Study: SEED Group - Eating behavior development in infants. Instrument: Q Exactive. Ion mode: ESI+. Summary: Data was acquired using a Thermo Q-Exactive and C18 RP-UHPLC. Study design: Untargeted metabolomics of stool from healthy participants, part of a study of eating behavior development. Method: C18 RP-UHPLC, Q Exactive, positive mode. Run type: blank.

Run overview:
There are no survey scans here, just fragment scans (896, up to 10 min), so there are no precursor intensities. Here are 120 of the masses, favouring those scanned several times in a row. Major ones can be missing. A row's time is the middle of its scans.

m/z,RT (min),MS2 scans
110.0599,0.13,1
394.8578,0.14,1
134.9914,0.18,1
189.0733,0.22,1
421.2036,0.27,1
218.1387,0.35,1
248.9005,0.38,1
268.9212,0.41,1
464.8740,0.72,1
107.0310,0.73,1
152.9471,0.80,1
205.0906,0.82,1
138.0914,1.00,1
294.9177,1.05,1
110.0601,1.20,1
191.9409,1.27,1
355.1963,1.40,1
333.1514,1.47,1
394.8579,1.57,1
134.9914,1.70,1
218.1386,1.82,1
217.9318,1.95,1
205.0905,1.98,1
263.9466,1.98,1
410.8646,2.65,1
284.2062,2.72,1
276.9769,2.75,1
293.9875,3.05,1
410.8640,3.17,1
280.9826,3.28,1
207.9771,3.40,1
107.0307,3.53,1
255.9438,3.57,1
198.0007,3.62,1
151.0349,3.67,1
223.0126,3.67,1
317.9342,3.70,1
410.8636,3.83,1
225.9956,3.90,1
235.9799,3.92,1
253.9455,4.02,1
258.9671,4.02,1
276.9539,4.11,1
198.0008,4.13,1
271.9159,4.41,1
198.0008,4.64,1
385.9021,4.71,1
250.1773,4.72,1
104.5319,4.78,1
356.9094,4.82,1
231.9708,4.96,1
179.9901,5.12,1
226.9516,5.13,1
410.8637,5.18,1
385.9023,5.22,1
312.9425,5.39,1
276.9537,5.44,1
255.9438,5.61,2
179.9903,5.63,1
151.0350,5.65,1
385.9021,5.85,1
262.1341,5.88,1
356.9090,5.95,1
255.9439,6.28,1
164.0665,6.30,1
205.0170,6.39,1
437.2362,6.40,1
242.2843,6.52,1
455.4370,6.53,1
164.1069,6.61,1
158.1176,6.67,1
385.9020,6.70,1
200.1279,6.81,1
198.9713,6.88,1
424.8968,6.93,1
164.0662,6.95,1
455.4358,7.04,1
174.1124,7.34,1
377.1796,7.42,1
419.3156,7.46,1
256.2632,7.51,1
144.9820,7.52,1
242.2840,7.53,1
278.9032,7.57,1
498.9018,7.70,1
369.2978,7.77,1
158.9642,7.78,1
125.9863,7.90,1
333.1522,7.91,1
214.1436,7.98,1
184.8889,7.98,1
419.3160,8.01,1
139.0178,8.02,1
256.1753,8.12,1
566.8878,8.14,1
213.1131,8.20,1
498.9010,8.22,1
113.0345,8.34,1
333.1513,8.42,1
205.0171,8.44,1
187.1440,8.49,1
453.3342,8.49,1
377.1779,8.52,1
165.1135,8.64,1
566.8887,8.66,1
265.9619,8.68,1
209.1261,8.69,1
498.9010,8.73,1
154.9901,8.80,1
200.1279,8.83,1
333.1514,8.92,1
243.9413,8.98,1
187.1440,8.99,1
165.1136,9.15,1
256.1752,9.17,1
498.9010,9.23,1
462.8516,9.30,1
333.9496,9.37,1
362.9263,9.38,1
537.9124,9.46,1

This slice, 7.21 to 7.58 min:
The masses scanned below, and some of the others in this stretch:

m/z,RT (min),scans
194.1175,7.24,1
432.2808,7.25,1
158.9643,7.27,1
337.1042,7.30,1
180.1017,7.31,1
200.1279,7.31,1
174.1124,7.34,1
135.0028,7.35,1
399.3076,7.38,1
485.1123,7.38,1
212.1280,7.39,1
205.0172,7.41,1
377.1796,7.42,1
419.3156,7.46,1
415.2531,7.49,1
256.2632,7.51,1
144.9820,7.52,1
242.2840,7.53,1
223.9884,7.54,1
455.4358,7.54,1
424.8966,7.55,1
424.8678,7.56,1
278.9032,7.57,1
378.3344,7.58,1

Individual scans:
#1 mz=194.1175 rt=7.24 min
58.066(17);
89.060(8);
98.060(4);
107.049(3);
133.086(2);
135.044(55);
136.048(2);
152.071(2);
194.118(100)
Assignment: Tentatively (4-carboxyphenyl)methyl-trimethylazanium, C[N+](C)(C)Cc1ccc(C(=O)O)cc1 (C11H16NO2, [M]+).
Structure candidates for C11H16NO2 [M]+, most likely first: (4-carboxyphenyl)methyl-trimethylazanium, C[N+](C)(C)Cc1ccc(C(=O)O)cc1: 56%; (3-carboxyphenyl)methyl-trimethylazanium, C[N+](C)(C)Cc1cccc(C(=O)O)c1: 6%; none of these: 38%
Peak assignments: 58.066 C3H8N+; 98.060 C5H8NO+; 107.049 C7H7O+; 135.044 C8H7O2+; 194.118 precursor

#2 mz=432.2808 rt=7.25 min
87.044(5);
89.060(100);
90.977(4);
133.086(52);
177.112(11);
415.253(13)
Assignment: Likely Nonaethylene glycol, OCCOCCOCCOCCOCCOCCOCCOCCOCCO (C18H38O10, [M+NH4]+).
Structure candidates for C18H38O10 [M+NH4]+, most likely first: Nonaethylene glycol, OCCOCCOCCOCCOCCOCCOCCOCCOCCO: 87%; none of these: 13%
Peak assignments: 87.044 C4H7O2+; 89.060 C4H9O2+; 133.086 C6H13O3+; 177.112 C8H17O4+; 415.253 C18H39O10+

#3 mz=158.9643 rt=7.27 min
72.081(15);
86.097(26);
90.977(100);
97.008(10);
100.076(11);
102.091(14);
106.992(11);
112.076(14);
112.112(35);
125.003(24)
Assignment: Not annotated.

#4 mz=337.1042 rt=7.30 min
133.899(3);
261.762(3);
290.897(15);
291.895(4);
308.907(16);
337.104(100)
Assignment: Ion formula C18H18NaO5+; adduct and structure open. Another ion of the same compound would help confirm this.

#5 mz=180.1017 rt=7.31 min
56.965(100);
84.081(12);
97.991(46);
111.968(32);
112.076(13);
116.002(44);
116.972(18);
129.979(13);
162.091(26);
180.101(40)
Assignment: Ion C10H14NO2+, likely [M+H]+ of C10H13NO2; structure open. Much of the strong signal is not assigned to this ion.

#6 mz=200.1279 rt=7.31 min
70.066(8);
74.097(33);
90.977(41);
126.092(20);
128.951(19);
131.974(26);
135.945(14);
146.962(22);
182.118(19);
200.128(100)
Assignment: Ion formula C10H18NO3+; adduct and structure open.

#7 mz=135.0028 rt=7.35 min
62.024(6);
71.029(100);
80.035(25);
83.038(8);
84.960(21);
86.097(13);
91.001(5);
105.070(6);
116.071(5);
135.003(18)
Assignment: Unassigned.

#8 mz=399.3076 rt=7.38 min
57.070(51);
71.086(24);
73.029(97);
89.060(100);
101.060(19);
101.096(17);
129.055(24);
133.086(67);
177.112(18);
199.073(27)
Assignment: Formula candidates: C21H44NaO5+ 0.15. Low-mass fragments fit 133.086 C6H13O3+, 129.055 C6H9O3+, 101.060 C5H9O2+, 89.060 C4H9O2+, 73.029 C3H5O2+, 71.086 C5H11+, 57.070 C4H9+. Commonly read as 133.086 (polyethylene glycol unit), 89.060 (polyethylene glycol unit), though other structures fit.

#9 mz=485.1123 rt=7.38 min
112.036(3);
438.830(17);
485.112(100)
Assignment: Best ion formula, uncertain: C23H21F3N2NaO3S+. Another ion of the same compound would help confirm this.

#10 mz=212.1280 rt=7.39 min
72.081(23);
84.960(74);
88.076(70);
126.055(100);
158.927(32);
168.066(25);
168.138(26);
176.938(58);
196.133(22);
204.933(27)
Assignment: Best ion formula, uncertain: C11H18NO3+.
Peak assignments: 72.081 C4H10N+; 88.076 C4H10NO+; 126.055 C6H8NO2+; 168.066 C8H10NO3+; 168.138 C10H18NO+

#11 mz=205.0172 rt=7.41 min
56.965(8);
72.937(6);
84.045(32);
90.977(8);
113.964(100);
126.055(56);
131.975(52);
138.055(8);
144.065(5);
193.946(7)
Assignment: No annotation.

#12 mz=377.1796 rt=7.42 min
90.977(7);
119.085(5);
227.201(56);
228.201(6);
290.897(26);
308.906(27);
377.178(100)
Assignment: Best ion formula, uncertain: C15H30NaO9+. Another ion of the same compound would help confirm this.

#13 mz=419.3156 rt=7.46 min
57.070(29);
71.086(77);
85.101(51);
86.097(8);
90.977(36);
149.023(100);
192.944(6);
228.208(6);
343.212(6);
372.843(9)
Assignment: Formula candidates: C26H43O4+ 0.66. The first would be C26H42O4 as [M+H]+. Assuming C26H43O4+: fragments: 149.023 C8H5O3+, 85.101 C6H13+, 71.086 C5H11+, 57.070 C4H9+.

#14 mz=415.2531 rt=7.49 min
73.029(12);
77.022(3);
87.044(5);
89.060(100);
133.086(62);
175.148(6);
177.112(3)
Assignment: Tentatively Nonaethylene glycol, OCCOCCOCCOCCOCCOCCOCCOCCOCCO (C18H38O10, [M+H]+).
Structure candidates for C18H38O10 [M+H]+, most likely first: Nonaethylene glycol, OCCOCCOCCOCCOCCOCCOCCOCCOCCO: 54%; none of these: 46%
Peak assignments: 73.029 C3H5O2+; 87.044 C4H7O2+; 89.060 C4H9O2+; 133.086 C6H13O3+; 175.148 C13H19+

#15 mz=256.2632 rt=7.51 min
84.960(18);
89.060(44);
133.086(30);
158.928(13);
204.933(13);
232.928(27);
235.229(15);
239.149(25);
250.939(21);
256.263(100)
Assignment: Ion formula C16H34NO+; adduct and structure open. A better scan would help confirm this. Much of the strong signal is not assigned to this ion.

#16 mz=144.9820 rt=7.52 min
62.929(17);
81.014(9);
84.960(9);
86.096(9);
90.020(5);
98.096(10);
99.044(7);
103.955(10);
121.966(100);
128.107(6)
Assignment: Reads as inorganic or metal-containing ion.

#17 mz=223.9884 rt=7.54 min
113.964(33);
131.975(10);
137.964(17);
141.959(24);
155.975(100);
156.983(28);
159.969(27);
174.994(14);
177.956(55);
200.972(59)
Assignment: Reads as inorganic or metal-containing ion.

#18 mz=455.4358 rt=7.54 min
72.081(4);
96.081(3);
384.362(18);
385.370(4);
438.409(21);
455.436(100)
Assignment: Ion C31H55N2+, likely [M+H]+ of C31H54N2; structure open. Class: Steroids and steroid derivatives. A better scan would help confirm this.
Structure candidates for C31H54N2 [M+H]+, most likely first: CC(C)CCCC(C)C1CCC2C3CCC4=CC(=NCCCCN)CCC4(C)C3CCC12C (in silico): 14%; none of these: 86%
Peak assignments: 72.081 C4H10N+; 96.081 C6H10N+; 384.362 C27H46N+; 385.370 C27H47N+•; 438.409 C31H52N+; 455.436 precursor

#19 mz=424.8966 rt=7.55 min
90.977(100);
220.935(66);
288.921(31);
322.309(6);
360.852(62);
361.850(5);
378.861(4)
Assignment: Reads as inorganic or metal-containing ion.

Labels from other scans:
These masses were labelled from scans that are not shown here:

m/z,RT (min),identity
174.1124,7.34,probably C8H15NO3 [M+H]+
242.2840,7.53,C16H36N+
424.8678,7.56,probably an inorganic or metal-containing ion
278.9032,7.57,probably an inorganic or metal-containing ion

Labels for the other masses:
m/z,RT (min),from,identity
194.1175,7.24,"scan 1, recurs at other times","tentatively (4-carboxyphenyl)methyl-trimethylazanium, C11H16NO2 [M]+, usually a lab contaminant (perhaps background, or a peak's tail)"
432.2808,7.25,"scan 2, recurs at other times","likely Nonaethylene glycol, C18H38O10 [M+NH4]+, usually a lab contaminant (perhaps background, or a peak's tail)"
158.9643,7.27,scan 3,unlabelled
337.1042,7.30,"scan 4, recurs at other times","probably C18H18NaO5+ (perhaps background, or a peak's tail)"
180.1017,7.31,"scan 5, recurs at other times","probably C10H13NO2 [M+H]+ (the spectrum may be mixed) (perhaps background, or a peak's tail)"
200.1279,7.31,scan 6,probably C10H18NO3+
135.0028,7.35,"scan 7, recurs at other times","unlabelled (perhaps background, or a peak's tail)"
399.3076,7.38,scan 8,unlabelled
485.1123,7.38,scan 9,tentatively C23H21F3N2NaO3S+
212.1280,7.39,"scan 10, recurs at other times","tentatively C11H18NO3+ (perhaps background, or a peak's tail)"
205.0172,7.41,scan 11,unlabelled
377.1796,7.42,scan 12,tentatively C15H30NaO9+
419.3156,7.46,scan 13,unlabelled
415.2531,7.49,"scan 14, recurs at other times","tentatively Nonaethylene glycol, C18H38O10 [M+H]+, usually a lab contaminant (perhaps background, or a peak's tail)"
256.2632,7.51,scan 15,probably C16H34NO+ (the spectrum may be mixed)
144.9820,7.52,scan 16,probably an inorganic or metal-containing ion
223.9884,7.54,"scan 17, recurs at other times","probably an inorganic or metal-containing ion (perhaps background, or a peak's tail)"
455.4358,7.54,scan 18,probably C31H54N2 [M+H]+
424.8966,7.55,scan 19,probably an inorganic or metal-containing ion
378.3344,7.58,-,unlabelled